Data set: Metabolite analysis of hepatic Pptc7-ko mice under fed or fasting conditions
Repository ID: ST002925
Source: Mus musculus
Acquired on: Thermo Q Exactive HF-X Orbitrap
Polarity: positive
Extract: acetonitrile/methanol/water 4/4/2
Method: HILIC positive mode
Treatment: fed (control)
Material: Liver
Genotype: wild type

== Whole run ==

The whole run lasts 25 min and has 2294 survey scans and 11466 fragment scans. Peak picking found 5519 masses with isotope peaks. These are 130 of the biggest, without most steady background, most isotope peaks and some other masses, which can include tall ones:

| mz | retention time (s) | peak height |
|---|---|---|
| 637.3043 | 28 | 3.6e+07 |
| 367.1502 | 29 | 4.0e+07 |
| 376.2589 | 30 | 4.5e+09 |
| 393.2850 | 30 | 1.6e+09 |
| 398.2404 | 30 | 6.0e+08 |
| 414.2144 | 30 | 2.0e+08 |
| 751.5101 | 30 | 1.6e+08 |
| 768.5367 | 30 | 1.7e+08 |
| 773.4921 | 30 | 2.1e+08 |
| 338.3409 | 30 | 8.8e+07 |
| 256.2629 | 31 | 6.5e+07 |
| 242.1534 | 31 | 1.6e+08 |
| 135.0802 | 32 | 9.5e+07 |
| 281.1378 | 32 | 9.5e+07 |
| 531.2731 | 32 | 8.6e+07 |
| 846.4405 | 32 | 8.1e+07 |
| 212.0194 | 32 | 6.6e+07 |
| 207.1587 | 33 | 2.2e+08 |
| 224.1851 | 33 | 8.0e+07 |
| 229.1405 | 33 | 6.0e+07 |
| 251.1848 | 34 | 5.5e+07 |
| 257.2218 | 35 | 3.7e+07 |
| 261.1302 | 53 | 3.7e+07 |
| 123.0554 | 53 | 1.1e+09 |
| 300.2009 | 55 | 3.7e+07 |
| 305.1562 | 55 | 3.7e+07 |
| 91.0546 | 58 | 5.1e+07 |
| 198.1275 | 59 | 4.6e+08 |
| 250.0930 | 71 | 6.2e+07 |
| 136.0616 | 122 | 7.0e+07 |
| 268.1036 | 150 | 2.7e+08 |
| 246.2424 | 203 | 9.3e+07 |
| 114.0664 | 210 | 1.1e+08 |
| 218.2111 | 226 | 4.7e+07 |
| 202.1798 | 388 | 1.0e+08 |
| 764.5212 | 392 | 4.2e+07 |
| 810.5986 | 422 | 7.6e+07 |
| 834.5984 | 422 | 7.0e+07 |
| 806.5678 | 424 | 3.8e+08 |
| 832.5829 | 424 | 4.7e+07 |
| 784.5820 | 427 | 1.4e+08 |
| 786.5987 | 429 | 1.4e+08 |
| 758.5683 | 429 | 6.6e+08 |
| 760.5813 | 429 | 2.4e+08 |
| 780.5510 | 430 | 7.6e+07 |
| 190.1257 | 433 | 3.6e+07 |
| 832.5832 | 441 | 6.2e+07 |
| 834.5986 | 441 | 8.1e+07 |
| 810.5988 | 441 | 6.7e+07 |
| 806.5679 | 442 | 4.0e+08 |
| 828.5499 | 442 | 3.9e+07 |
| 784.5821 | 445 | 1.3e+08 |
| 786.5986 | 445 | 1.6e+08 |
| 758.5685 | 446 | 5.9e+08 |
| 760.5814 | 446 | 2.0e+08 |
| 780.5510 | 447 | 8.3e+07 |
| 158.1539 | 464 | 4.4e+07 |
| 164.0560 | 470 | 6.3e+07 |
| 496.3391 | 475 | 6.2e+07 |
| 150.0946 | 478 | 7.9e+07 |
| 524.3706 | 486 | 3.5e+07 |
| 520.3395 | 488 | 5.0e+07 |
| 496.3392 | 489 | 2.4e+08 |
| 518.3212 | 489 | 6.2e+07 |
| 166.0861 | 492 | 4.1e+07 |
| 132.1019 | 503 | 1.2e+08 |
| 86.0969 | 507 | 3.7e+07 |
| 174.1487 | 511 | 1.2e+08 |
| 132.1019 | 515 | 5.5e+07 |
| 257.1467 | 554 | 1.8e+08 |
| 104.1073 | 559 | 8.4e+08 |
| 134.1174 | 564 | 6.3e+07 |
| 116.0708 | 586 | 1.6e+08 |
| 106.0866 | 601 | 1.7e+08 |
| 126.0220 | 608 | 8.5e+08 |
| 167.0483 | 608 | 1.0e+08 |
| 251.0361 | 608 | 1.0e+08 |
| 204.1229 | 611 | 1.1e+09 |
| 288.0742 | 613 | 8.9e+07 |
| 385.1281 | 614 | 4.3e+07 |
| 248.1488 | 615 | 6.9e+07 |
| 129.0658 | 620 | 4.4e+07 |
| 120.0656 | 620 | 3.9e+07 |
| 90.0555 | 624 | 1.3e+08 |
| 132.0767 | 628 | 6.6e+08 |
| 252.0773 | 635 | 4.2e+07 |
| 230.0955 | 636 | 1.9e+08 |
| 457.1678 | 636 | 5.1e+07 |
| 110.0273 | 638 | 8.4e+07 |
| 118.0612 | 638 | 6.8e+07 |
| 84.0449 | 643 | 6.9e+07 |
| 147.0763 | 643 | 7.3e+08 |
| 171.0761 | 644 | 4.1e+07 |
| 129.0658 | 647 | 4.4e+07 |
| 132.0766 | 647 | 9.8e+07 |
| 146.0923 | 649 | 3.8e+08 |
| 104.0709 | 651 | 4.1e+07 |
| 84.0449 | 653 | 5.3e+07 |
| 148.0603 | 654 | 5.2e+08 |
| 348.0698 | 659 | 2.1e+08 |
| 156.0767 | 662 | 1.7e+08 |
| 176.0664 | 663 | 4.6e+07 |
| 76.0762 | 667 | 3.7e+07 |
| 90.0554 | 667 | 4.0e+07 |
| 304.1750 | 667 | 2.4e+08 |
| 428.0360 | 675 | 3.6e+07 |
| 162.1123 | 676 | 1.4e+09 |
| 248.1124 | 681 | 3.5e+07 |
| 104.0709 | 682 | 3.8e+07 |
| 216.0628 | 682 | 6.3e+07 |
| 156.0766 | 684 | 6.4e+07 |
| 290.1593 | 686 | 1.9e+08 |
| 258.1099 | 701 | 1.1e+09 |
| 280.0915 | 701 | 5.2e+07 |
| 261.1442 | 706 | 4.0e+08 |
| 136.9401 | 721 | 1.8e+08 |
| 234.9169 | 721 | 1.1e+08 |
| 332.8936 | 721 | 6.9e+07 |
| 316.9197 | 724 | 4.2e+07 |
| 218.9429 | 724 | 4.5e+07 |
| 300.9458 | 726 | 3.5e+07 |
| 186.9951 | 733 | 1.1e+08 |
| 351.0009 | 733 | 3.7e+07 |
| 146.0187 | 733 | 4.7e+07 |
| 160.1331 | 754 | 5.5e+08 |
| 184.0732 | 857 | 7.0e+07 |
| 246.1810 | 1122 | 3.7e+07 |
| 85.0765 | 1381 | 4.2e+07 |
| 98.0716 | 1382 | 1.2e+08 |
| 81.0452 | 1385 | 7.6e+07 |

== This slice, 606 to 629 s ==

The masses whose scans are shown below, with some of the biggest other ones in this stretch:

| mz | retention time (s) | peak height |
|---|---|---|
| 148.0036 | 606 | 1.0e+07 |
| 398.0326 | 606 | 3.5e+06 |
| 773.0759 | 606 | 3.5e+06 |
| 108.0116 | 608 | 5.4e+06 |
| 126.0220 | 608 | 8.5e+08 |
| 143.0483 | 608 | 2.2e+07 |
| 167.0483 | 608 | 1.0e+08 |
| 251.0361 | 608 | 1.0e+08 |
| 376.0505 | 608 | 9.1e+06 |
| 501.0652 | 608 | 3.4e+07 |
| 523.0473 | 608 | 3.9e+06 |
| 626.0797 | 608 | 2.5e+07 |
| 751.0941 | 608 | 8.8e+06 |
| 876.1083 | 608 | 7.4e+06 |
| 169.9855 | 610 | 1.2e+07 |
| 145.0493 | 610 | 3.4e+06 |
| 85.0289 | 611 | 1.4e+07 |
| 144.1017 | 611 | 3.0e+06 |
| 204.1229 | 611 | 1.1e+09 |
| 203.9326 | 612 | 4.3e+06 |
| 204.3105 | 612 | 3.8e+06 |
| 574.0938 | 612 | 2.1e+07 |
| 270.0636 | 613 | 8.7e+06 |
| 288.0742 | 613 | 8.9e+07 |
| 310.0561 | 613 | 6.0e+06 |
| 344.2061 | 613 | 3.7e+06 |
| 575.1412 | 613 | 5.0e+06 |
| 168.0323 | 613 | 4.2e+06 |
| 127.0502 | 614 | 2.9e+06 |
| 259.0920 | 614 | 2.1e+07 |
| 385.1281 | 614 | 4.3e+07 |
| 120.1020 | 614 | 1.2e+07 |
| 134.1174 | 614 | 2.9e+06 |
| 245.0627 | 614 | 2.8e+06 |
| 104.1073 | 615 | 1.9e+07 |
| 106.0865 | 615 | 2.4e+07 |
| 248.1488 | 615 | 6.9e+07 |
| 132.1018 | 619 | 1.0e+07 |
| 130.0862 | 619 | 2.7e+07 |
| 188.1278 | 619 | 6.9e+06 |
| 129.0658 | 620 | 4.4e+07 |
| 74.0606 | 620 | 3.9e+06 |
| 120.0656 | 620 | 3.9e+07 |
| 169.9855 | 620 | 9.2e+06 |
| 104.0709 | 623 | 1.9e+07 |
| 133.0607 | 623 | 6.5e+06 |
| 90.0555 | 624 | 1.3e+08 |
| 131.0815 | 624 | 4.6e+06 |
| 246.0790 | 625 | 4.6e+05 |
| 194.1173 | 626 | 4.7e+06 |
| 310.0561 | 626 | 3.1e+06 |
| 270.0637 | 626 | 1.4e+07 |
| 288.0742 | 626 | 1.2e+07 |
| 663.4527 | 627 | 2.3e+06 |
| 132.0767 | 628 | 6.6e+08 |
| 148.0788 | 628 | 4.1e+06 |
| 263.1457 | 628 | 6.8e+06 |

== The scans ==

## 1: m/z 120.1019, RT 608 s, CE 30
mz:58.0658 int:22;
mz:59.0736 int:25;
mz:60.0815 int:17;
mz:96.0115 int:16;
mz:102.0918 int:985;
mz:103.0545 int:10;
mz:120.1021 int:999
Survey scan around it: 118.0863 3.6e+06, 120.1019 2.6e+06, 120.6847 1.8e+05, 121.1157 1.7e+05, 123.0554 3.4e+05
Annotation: The ion is C5H14NO2+. Estimated probability 1.00.
Structure candidates for C5H13NO2 [M+H]+, most likely first:
  1-hydroxy-2-(trimethylazaniumyl)ethanolate, C[N+](C)(C)CC([O-])O, p=47%
  other, p=53%
Assigned peaks:
  102.0918: C5H12NO+ (H2O lost)
  120.1021: precursor

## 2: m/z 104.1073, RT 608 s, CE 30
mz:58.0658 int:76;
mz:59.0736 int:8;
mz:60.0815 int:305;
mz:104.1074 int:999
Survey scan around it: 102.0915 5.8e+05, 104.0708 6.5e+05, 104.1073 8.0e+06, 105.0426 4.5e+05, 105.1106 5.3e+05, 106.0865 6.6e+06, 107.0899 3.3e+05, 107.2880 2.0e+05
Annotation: C5H14NO, seen as [M]+; assigned to Choline, C[N+](C)(C)CCO. Estimated probability 0.93.
Structure candidates for C5H14NO [M]+, most likely first:
  Choline, C[N+](C)(C)CCO, p=93%
  other, p=7%
Assigned peaks:
  58.0658: C3H8N+ dimethyliminium
  60.0815: C3H10N+ protonated trimethylamine
  104.1074: precursor

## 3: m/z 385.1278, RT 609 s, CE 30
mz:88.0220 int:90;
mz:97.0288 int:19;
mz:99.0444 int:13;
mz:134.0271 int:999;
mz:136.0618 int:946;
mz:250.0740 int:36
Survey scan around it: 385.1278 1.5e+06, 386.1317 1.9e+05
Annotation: C14H20N6O5S, seen as [M+H]+. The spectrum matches S-adenosylhomocysteine, Nc1ncnc2c1ncn2C1OC(CSCCC(N)C(=O)O)C(O)C1O (MSI level 2).
Assigned peaks:
  88.0220: C3H6NS+
  97.0288: C5H5O2+
  99.0444: C5H7O2+
  134.0271: C4H8NO2S+ (*SCCC(N)C(=O)O)
  136.0618: C5H6N5+ protonated adenine
  250.0740: C9H16NO5S+ (*C1OC(CSCCC(N)C(=O)O)C(O)C1O)

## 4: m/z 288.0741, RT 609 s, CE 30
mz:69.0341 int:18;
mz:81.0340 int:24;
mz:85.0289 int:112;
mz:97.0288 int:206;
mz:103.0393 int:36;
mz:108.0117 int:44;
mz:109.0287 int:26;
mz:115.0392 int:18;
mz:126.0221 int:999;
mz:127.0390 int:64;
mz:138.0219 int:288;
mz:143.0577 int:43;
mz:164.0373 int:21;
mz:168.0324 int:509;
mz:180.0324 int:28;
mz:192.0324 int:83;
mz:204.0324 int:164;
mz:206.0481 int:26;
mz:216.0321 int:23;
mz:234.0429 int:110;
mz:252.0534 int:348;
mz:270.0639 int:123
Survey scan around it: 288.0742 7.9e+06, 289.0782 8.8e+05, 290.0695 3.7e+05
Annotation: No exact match. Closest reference: a known compound, O=S(=O)(O)CCNCC(O)C(O)C(O)CO ([M+H]+ 260.0798), shifted by +27.9949 (+CO). That gives C8H17NO8S ([M+H]+). Treat the relationship as a lead only.
Assigned peaks:
  69.0341: C4H5O+
  81.0340: C5H5O+
  97.0288: C5H5O2+
  108.0117: C2H6NO2S+ (C6H12O6 lost)
  109.0287: C6H5O2+
  126.0221: C2H8NO3S+ (C6H10O5 lost)
  127.0390: C6H7O3+
  138.0219: C3H8NO3S+ (C5H10O5 lost)
  164.0373: C5H10NO3S+ (C3H8O5 lost)
  168.0324: C4H10NO4S+ (C4H8O4 lost)
  180.0324: C5H10NO4S+ (C3H8O4 lost)
  192.0324: C6H10NO4S+
  204.0324: C7H10NO4S+
  206.0481: C7H12NO4S+
  216.0321: C8H10NO4S+
  234.0429: C8H12NO5S+ (3 H2O lost)
  252.0534: C8H14NO6S+ (2 H2O lost)
  270.0639: C8H16NO7S+ (H2O lost)

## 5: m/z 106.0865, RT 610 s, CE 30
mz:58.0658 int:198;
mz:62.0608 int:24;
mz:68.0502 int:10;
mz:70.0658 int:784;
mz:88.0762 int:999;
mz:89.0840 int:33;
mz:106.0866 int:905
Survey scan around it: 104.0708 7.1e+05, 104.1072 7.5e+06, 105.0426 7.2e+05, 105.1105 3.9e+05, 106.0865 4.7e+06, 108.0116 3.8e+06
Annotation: C4H12NO2+; most likely C4H11NO2 as [M+H]+. No structure assigned. Estimated probability 0.98.
Structure candidates for C4H11NO2 [M+H]+, most likely first:
  Diethanolamine, OCCNCCO, p=39%
  other, p=61%
Assigned peaks:
  58.0658: C3H8N+ (CH4O2 lost)
  70.0658: C4H8N+ (2 H2O lost)
  88.0762: C4H10NO+ (H2O lost)
  106.0866: precursor

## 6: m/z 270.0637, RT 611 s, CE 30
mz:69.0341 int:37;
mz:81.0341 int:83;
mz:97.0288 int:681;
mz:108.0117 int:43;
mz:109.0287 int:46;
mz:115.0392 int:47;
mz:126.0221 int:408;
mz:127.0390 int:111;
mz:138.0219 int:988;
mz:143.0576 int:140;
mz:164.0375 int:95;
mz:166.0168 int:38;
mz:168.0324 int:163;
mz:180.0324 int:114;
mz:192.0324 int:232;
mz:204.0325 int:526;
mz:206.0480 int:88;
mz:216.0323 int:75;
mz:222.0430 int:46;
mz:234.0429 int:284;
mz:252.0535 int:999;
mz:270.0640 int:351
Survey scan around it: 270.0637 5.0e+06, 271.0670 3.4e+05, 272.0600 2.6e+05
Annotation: Elutes with scan 4, and together they fit one molecule, C8H17NO8S, as [M+H]+ there and [M+H-H2O]+ here. The ion is then C8H16NO7S+.
Assigned peaks:
  81.0341: C5H5O+
  97.0288: C5H5O2+
  108.0117: C2H6NO2S+ (C6H10O5 lost)
  115.0392: C5H7O3+ (C3H9NO4S lost)
  126.0221: C2H8NO3S+ (C6H8O4 lost)
  138.0219: C3H8NO3S+ (C5H8O4 lost)
  164.0375: C5H10NO3S+ (C3H6O4 lost)
  168.0324: C4H10NO4S+ (C4H6O3 lost)
  180.0324: C5H10NO4S+ (C3H6O3 lost)
  192.0324: C6H10NO4S+ (C2H6O3 lost)
  204.0325: C7H10NO4S+
  206.0480: C7H12NO4S+ (CH2O2 + H2O lost)
  216.0323: C8H10NO4S+ (3 H2O lost)
  222.0430: C7H12NO5S+ (CH4O2 lost)
  234.0429: C8H12NO5S+ (2 H2O lost)
  252.0535: C8H14NO6S+ (H2O lost)
  270.0640: precursor

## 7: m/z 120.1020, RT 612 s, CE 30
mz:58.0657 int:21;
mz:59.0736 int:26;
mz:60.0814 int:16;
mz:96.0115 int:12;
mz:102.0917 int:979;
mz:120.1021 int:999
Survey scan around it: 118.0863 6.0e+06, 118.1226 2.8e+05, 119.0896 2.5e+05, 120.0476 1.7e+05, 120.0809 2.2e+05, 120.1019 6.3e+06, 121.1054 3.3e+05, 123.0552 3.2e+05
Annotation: The ion is C5H14NO2+. Estimated probability 1.00.
Structure candidates for C5H13NO2 [M+H]+, most likely first:
  1-hydroxy-2-(trimethylazaniumyl)ethanolate, C[N+](C)(C)CC([O-])O, p=47%
  other, p=53%
Assigned peaks:
  102.0917: C5H12NO+ (H2O lost)
  120.1021: precursor

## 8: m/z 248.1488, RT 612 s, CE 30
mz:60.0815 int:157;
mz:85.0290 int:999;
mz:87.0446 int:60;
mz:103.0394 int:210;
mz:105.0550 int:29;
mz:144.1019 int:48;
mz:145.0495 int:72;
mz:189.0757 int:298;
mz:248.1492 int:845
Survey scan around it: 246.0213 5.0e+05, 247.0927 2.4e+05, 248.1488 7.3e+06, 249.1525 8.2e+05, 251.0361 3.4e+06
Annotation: C11H21NO5, seen as [M+H]+: CAR 4:0;O. Only the carbons, unsaturation and extra oxygens of the chain are known.
Assigned peaks:
  60.0815: C3H10N+ (C8H12O5 lost)
  85.0290: C4H5O2+ (C7H17NO3 lost)
  103.0394: C4H7O3+ (C7H15NO2 lost)
  144.1019: C7H14NO2+ (C4H8O3 lost)
  189.0757: C8H13O5+ (C3H9N lost)
  248.1492: precursor

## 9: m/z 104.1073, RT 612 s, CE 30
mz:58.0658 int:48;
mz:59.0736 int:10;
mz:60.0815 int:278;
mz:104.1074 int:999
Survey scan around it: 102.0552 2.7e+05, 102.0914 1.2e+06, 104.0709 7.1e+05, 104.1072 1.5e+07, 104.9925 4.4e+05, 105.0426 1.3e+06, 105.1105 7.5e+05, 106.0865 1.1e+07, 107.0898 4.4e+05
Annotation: C5H14NO, seen as [M]+; assigned to Choline, C[N+](C)(C)CCO. Estimated probability 0.93.
Structure candidates for C5H14NO [M]+, most likely first:
  Choline, C[N+](C)(C)CCO, p=93%
  other, p=7%
Assigned peaks:
  58.0658: C3H8N+ dimethyliminium
  60.0815: C3H10N+ protonated trimethylamine
  104.1074: precursor

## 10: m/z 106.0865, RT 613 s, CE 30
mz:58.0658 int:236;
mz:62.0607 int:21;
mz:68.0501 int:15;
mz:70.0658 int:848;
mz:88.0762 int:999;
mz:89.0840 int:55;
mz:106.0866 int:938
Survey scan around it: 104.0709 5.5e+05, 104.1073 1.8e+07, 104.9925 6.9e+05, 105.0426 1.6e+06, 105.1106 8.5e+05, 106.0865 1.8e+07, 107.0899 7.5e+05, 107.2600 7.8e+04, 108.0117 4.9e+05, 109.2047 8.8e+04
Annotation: C4H12NO2+; most likely C4H11NO2 as [M+H]+. No structure assigned. Estimated probability 0.98.
Structure candidates for C4H11NO2 [M+H]+, most likely first:
  Diethanolamine, OCCNCCO, p=39%
  other, p=61%
Assigned peaks:
  58.0658: C3H8N+ (CH4O2 lost)
  70.0658: C4H8N+ (2 H2O lost)
  88.0762: C4H10NO+ (H2O lost)
  106.0866: precursor

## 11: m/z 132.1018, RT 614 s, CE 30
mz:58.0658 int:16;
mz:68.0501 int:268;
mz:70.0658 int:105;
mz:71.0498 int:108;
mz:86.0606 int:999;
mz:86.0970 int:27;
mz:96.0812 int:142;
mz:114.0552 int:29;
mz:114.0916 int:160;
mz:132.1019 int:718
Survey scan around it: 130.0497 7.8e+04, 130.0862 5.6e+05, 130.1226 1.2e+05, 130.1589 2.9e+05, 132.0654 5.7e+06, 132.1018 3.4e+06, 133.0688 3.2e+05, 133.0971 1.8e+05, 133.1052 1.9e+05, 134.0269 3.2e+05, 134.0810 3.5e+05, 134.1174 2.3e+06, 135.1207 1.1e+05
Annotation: C6H14NO2+; most likely C6H13NO2 as [M+H]+. No structure assigned. Estimated probability 0.96.
Structure candidates for C6H13NO2 [M+H]+, most likely first:
  4-(2-hydroxyethylamino)but-2-en-1-ol, OCC=CCNCCO, p=24%
  Leucine, CC(C)CC(N)C(=O)O, p=3%
  other, p=73%
Assigned peaks:
  68.0501: C4H6N+
  70.0658: C4H8N+ (C2H6O2 lost)
  71.0498: C4H7O+ (C2H7NO lost)
  86.0606: C4H8NO+ (C2H6O lost)
  96.0812: C6H10N+ (2 H2O lost)
  114.0916: C6H12NO+ (H2O lost)
  132.1019: precursor

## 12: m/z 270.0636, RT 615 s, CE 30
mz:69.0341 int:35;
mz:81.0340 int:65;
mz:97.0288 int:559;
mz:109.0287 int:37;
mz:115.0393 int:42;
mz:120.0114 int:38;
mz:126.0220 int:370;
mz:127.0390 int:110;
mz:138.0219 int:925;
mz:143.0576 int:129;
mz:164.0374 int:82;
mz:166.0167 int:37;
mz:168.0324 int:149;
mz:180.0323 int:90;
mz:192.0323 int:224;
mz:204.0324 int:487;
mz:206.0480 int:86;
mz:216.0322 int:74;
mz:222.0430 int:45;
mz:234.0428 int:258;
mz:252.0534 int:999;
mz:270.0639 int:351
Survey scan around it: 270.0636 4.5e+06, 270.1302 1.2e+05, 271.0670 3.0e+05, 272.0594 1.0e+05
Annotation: Comes out with scan 4, and together they fit one molecule, C8H17NO8S, as [M+H]+ there and [M+H-H2O]+ here. That would make the ion C8H16NO7S+.
Assigned peaks:
  81.0340: C5H5O+
  97.0288: C5H5O2+
  115.0393: C5H7O3+ (C3H9NO4S lost)
  120.0114: C3H6NO2S+ (C5H10O5 lost)
  126.0220: C2H8NO3S+ (C6H8O4 lost)
  138.0219: C3H8NO3S+ (C5H8O4 lost)
  164.0374: C5H10NO3S+ (C3H6O4 lost)
  168.0324: C4H10NO4S+ (C4H6O3 lost)
  180.0323: C5H10NO4S+ (C3H6O3 lost)
  192.0323: C6H10NO4S+ (C2H6O3 lost)
  204.0324: C7H10NO4S+
  206.0480: C7H12NO4S+ (CH2O2 + H2O lost)
  216.0322: C8H10NO4S+ (3 H2O lost)
  222.0430: C7H12NO5S+ (CH4O2 lost)
  234.0428: C8H12NO5S+ (2 H2O lost)
  252.0534: C8H14NO6S+ (H2O lost)
  270.0639: precursor

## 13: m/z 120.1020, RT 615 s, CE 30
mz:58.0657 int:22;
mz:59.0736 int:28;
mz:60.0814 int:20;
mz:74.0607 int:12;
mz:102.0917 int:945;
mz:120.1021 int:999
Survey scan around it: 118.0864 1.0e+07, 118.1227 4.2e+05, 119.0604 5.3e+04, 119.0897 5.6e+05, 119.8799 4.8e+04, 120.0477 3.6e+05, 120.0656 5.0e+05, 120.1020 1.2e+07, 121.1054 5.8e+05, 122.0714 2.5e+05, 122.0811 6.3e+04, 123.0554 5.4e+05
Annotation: The ion is C5H14NO2+. Estimated probability 1.00.
Structure candidates for C5H13NO2 [M+H]+, most likely first:
  1-hydroxy-2-(trimethylazaniumyl)ethanolate, C[N+](C)(C)CC([O-])O, p=47%
  other, p=53%
Assigned peaks:
  102.0917: C5H12NO+ (H2O lost)
  120.1021: precursor

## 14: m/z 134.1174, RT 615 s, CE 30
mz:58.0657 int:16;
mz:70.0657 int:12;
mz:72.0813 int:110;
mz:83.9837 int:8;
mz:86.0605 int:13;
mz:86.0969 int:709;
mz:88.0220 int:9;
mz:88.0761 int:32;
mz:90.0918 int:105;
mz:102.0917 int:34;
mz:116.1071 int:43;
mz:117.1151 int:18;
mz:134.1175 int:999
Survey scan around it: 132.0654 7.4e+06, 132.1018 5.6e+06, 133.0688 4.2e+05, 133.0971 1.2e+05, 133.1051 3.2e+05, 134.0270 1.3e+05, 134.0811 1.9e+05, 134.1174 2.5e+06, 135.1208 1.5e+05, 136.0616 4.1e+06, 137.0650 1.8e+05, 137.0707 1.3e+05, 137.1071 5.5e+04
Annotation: The ion is C6H16NO2+. Estimated probability 1.00.
Assigned peaks:
  72.0813: C4H10N+ (C2H6O2 lost)
  86.0969: C5H12N+ (CH4O2 lost)
  88.0761: C4H10NO+ (C2H6O lost)
  90.0918: C4H12NO+ (C2H4O lost)
  102.0917: C5H12NO+ (CH4O lost)
  116.1071: C6H14NO+ (H2O lost)
  134.1175: precursor

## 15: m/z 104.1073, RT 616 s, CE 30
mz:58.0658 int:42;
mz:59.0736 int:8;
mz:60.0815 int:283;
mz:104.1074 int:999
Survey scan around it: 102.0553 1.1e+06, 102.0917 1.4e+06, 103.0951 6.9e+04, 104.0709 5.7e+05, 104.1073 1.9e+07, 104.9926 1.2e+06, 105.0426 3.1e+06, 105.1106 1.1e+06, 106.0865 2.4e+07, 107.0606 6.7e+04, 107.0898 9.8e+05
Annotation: C5H14NO, seen as [M]+; assigned to Choline, C[N+](C)(C)CCO. Estimated probability 0.93.
Structure candidates for C5H14NO [M]+, most likely first:
  Choline, C[N+](C)(C)CCO, p=93%
  other, p=7%
Assigned peaks:
  58.0658: C3H8N+ dimethyliminium
  60.0815: C3H10N+ protonated trimethylamine
  104.1074: precursor

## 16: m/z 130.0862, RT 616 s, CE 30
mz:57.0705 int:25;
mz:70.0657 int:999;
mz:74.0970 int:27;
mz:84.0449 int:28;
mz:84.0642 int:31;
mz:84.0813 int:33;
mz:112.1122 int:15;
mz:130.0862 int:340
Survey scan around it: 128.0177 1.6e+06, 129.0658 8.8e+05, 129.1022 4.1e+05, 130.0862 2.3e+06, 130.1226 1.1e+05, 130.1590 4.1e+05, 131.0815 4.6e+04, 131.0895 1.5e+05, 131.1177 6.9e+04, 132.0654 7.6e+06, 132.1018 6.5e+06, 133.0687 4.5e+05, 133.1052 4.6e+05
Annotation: The ion is C6H12NO2+. Estimated probability 1.00.
Structure candidates for C6H11NO2 [M+H]+, most likely first:
  O=C(O)CC1CCCN1, p=11%
  other, p=89%
Assigned peaks:
  70.0657: C4H8N+ (C2H4O2 lost)
  130.0862: precursor

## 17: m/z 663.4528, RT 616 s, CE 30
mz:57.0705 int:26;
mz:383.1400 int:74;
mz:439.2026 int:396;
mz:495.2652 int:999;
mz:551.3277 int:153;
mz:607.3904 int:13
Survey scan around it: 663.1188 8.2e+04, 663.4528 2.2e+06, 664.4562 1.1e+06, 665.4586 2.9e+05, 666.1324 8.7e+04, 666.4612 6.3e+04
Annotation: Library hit: Tris(2,4-di-tert-butylphenyl)phosphate; C42H63O4P; [M+H]+; CC(C)(C)c1ccc(OP(=O)(Oc2ccc(C(C)(C)C)cc2C(C)(C)C)Oc2ccc(C(C)(C)C)cc2C(C)(C)C)c(C(C)(C)C)c1. Regioisomers cannot be ruled out by MS2.
Assigned peaks:
  383.1400: C22H24O4P+
  439.2026: C26H32O4P+
  495.2652: C30H40O4P+ (C12H24 lost)
  551.3277: C34H48O4P+ (C8H16 lost)
  607.3904: C38H56O4P+ (C4H8 lost)

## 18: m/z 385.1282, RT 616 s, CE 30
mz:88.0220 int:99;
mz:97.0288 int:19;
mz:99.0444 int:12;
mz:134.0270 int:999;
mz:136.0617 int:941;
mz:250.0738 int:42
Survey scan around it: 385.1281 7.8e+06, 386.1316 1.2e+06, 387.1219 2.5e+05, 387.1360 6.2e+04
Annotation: Putatively S-adenosylhomocysteine (C14H20N6O5S, [M+H]+): c1nc(N)c2ncn(C3OC(CSCCC(N)C(=O)O)C(O)C3O)c2n1.
Assigned peaks:
  88.0220: C3H6NS+
  97.0288: C5H5O2+
  99.0444: C5H7O2+
  134.0270: C4H8NO2S+ (*SCCC(N)C(=O)O)
  136.0617: C5H6N5+ protonated adenine
  250.0738: C9H16NO5S+ (*C1OC(CSCCC(N)C(=O)O)C(O)C1O)

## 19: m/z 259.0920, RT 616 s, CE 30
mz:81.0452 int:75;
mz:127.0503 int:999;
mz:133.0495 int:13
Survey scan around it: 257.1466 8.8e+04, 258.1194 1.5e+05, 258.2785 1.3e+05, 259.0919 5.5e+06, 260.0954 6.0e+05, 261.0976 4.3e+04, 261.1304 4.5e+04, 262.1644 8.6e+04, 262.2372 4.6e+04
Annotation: C10H15N2O6+; most likely C10H14N2O6 as [M+H]+. No structure assigned. Estimated probability 0.97.
Structure candidates for C10H14N2O6 [M+H]+, most likely first:
  Imidazoleacetic acid riboside, O=C(O)Cc1cn(C2OC(CO)C(O)C2O)cn1, p=45%
  other, p=55%
Assigned peaks:
  81.0452: C4H5N2+ (C6H10O6 lost)
  127.0503: C5H7N2O2+ (C5H8O4 lost)

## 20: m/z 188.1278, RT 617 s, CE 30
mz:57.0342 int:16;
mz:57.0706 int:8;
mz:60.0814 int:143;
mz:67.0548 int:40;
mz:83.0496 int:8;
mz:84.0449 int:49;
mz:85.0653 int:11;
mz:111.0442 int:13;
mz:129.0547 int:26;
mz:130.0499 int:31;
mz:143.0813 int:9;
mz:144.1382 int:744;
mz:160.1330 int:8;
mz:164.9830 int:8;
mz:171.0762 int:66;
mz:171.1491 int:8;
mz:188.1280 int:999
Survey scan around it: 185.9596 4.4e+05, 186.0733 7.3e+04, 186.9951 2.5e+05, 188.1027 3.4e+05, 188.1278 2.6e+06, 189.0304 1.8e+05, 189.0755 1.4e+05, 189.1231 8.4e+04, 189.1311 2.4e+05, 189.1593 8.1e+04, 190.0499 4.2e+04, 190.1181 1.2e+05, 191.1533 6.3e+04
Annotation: The ion is C9H18NO3+. Estimated probability 0.99.
Assigned peaks:
  60.0814: C3H10N+ (C6H8O3 lost)
  67.0548: C5H7+ (C4H11NO3 lost)
  84.0449: C4H6NO+ (C5H12O2 lost)
  130.0499: C5H8NO3+ (C4H10 lost)
  144.1382: C8H18NO+ (CO2 lost)
  188.1280: precursor

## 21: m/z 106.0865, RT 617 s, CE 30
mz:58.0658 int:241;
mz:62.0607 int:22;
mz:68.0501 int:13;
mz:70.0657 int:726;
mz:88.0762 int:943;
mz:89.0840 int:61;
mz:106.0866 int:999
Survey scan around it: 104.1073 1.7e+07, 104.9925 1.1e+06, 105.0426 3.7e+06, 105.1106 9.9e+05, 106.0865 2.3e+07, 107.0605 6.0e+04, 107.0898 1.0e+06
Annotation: C4H12NO2+; most likely C4H11NO2 as [M+H]+. No structure assigned. Estimated probability 0.98.
Structure candidates for C4H11NO2 [M+H]+, most likely first:
  Diethanolamine, OCCNCCO, p=39%
  other, p=61%
Assigned peaks:
  58.0658: C3H8N+ (CH4O2 lost)
  70.0657: C4H8N+ (2 H2O lost)
  88.0762: C4H10NO+ (H2O lost)
  106.0866: precursor

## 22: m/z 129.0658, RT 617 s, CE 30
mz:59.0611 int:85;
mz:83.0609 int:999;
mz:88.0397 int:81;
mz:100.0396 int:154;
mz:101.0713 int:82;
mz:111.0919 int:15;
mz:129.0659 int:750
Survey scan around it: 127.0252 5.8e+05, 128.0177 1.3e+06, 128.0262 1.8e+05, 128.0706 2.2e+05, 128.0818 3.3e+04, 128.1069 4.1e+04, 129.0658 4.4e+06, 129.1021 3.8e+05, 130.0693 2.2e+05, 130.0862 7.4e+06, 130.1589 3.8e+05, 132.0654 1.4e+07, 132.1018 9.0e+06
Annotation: The ion is C5H9N2O2+. Estimated probability 1.00. Class: Carboxylic acids and derivatives.
Assigned peaks:
  59.0611: C2H7N2+ (C3H2O2 lost)
  83.0609: C4H7N2+ (CH2O2 lost)
  88.0397: C3H6NO2+ (C2H3N lost)
  100.0396: C4H6NO2+ (CH3N lost)
  101.0713: C4H9N2O+ (CO lost)
  129.0659: precursor

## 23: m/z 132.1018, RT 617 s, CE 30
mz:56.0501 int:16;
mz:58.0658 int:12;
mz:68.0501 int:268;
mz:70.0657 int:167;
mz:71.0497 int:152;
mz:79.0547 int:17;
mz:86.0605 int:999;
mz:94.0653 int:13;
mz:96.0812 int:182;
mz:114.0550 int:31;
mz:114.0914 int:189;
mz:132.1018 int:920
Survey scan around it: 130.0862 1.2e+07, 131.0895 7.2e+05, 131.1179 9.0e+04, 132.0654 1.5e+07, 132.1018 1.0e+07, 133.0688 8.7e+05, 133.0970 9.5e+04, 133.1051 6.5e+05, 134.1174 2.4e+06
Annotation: C6H14NO2+; most likely C6H13NO2 as [M+H]+. No structure assigned. Estimated probability 0.93.
Structure candidates for C6H13NO2 [M+H]+, most likely first:
  2-(2-hydroxyethyl)pyrrolidin-3-ol, OCCC1NCCC1O, p=24%
  4-(2-hydroxyethylamino)but-2-en-1-ol, OCC=CCNCCO, p=10%
  2-(hydroxymethyl)piperidin-3-ol, OCC1NCCCC1O, p=3%
  2-morpholin-3-ylethanol, OCCC1COCCN1, p=3%
  other, p=60%
Assigned peaks:
  68.0501: C4H6N+
  70.0657: C4H8N+ (C2H6O2 lost)
  71.0497: C4H7O+ (C2H7NO lost)
  86.0605: C4H8NO+ (C2H6O lost)
  96.0812: C6H10N+ (2 H2O lost)
  114.0914: C6H12NO+ (H2O lost)
  132.1018: precursor

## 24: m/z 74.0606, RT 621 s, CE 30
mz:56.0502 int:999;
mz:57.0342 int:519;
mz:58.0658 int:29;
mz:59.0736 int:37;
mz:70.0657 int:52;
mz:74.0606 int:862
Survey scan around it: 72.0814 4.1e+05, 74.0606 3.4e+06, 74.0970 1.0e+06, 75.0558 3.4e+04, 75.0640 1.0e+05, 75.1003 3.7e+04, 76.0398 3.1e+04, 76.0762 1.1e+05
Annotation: Ion formula probably C3H8NO+. Estimated probability 0.83.
Structure candidates for C3H7NO [M+H]+, most likely first:
  2-aminoprop-2-en-1-ol, C=C(N)CO, p=9%
  N-Methylacetamide, CNC(C)=O, p=8%
  Propanamide, CCC(N)=O, p=7%
  Aminoacetone, CC(=O)CN, p=6%
  3-aminoprop-2-en-1-ol, NC=CCO, p=6%
  other, p=64%
Assigned peaks:
  56.0502: C3H6N+ (H2O lost)
  57.0342: C3H5O+ (NH3 lost)
  74.0606: precursor

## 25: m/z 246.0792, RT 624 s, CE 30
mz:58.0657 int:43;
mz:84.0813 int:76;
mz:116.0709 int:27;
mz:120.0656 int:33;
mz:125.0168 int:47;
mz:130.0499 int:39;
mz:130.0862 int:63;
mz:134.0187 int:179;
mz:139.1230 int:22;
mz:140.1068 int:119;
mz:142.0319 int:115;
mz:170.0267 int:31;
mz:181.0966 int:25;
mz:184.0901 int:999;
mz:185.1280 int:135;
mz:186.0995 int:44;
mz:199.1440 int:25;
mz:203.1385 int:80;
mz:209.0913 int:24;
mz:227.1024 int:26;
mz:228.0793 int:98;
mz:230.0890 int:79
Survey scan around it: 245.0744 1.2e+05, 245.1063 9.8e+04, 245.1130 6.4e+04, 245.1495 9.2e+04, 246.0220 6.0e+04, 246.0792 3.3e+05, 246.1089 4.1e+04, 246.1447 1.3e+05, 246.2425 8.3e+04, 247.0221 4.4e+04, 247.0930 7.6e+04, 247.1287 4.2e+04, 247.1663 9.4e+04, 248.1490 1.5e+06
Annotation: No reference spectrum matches. No confident formula. By mass alone: 140.1068 C8H14NO+, 130.0862 C6H12NO2+, 84.0813 C5H10N+. The spectrum may be mixed.

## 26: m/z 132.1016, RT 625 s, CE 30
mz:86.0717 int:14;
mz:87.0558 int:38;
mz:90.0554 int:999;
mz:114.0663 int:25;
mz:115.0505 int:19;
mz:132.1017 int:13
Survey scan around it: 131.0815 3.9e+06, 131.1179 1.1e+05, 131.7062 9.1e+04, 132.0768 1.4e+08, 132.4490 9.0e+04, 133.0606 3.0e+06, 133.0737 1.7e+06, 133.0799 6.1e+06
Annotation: C6H14NO2+; most likely C6H13NO2 as [M+H]+. No structure assigned. Estimated probability 0.86. The spectrum may be mixed.
Assigned peaks:
  90.0554: C3H8NO2+ (C3H6 lost)
  132.1017: precursor

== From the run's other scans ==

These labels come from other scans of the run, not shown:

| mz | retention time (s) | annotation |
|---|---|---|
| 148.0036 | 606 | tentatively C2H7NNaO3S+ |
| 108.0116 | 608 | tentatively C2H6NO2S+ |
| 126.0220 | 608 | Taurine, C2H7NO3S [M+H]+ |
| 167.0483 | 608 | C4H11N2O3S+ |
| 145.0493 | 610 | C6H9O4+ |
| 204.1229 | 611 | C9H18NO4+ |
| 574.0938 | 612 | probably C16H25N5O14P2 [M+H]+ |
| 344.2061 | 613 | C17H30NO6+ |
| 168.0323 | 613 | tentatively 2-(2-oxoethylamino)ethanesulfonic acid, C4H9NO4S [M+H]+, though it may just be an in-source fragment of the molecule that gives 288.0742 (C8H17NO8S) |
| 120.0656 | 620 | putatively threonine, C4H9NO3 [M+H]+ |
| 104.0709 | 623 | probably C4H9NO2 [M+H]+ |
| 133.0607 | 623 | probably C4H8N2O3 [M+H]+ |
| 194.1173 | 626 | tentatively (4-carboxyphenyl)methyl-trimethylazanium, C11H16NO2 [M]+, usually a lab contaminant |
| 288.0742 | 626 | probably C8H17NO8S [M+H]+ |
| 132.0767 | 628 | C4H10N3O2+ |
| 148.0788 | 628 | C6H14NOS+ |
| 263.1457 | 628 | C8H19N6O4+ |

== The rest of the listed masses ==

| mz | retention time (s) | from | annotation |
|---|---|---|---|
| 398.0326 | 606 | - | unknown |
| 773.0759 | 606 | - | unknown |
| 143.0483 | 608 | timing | probably [M+NH4]+ of the molecule that gives 126.0220 (Taurine) |
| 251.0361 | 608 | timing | probably [2M+H]+ of the molecule that gives 126.0220 (Taurine) |
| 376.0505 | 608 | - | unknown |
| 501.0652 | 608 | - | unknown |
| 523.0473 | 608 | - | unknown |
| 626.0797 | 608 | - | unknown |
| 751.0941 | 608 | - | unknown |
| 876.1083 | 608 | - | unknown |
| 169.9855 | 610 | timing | probably [M+2Na-H]+ of the molecule that gives 126.0220 (Taurine) |
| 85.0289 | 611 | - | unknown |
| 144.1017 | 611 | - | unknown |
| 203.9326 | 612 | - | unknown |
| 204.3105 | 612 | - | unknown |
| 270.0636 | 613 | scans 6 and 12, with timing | probably [M+H-H2O]+ of the molecule that gives 288.0742 (C8H17NO8S) |
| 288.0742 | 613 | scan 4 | probably C8H17NO8S [M+H]+ |
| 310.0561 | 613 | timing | probably [M+Na]+ of the molecule that gives 288.0742 (C8H17NO8S) |
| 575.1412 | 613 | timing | probably [2M+H]+ of the molecule that gives 288.0742 (C8H17NO8S) |
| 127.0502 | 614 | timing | probably an in-source fragment of the molecule that gives 259.0920 (C10H14N2O6) |
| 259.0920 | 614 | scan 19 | probably C10H14N2O6 [M+H]+ |
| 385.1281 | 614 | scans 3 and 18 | putatively S-adenosylhomocysteine, C14H20N6O5S [M+H]+ |
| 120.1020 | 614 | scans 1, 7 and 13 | C5H14NO2+ |
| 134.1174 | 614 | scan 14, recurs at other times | C6H16NO2+ (perhaps background, or a peak's tail) |
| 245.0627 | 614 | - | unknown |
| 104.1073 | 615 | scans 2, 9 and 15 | Choline, C5H14NO [M]+ |
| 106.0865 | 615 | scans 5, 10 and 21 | probably C4H11NO2 [M+H]+ |
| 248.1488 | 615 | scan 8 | putatively CAR 4:0;O, C11H21NO5 [M+H]+ |
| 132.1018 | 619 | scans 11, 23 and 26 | probably C6H13NO2 [M+H]+ |
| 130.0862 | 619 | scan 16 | C6H12NO2+ |
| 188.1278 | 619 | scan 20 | C9H18NO3+ |
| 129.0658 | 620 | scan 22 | C5H9N2O2+ |
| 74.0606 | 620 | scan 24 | tentatively C3H8NO+ |
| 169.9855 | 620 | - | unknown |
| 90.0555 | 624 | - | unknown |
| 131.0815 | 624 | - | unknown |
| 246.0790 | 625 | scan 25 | unknown |
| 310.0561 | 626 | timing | probably [M+Na]+ of the molecule that gives 288.0742 (C8H17NO8S) |
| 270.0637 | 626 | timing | probably [M+H-H2O]+ of the molecule that gives 288.0742 (C8H17NO8S) |
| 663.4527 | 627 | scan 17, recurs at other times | putatively Tris(2,4-di-tert-butylphenyl)phosphate, C42H63O4P [M+H]+, usually a lab contaminant (perhaps background, or a peak's tail) |

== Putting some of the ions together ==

- At 608 s, 4 masses probably come from one molecule, Taurine (C2H7NO3S): 126.0220 [M+H]+, 143.0483 [M+NH4]+, 169.9855 [M+2Na-H]+ and 251.0361 [2M+H]+.
- At 613 s, 4 masses probably come from one molecule, C8H17NO8S: 288.0742 [M+H]+, 310.0561 [M+Na]+, 270.0636 [M+H-H2O]+ and 575.1412 [2M+H]+.
- At 614 s, 2 masses probably come from one molecule, C10H14N2O6: 259.0920 [M+H]+ and 127.0502 fragment.
- At 626 s, 3 masses probably come from one molecule, C8H17NO8S: 288.0742 [M+H]+, 310.0561 [M+Na]+ and 270.0637 [M+H-H2O]+.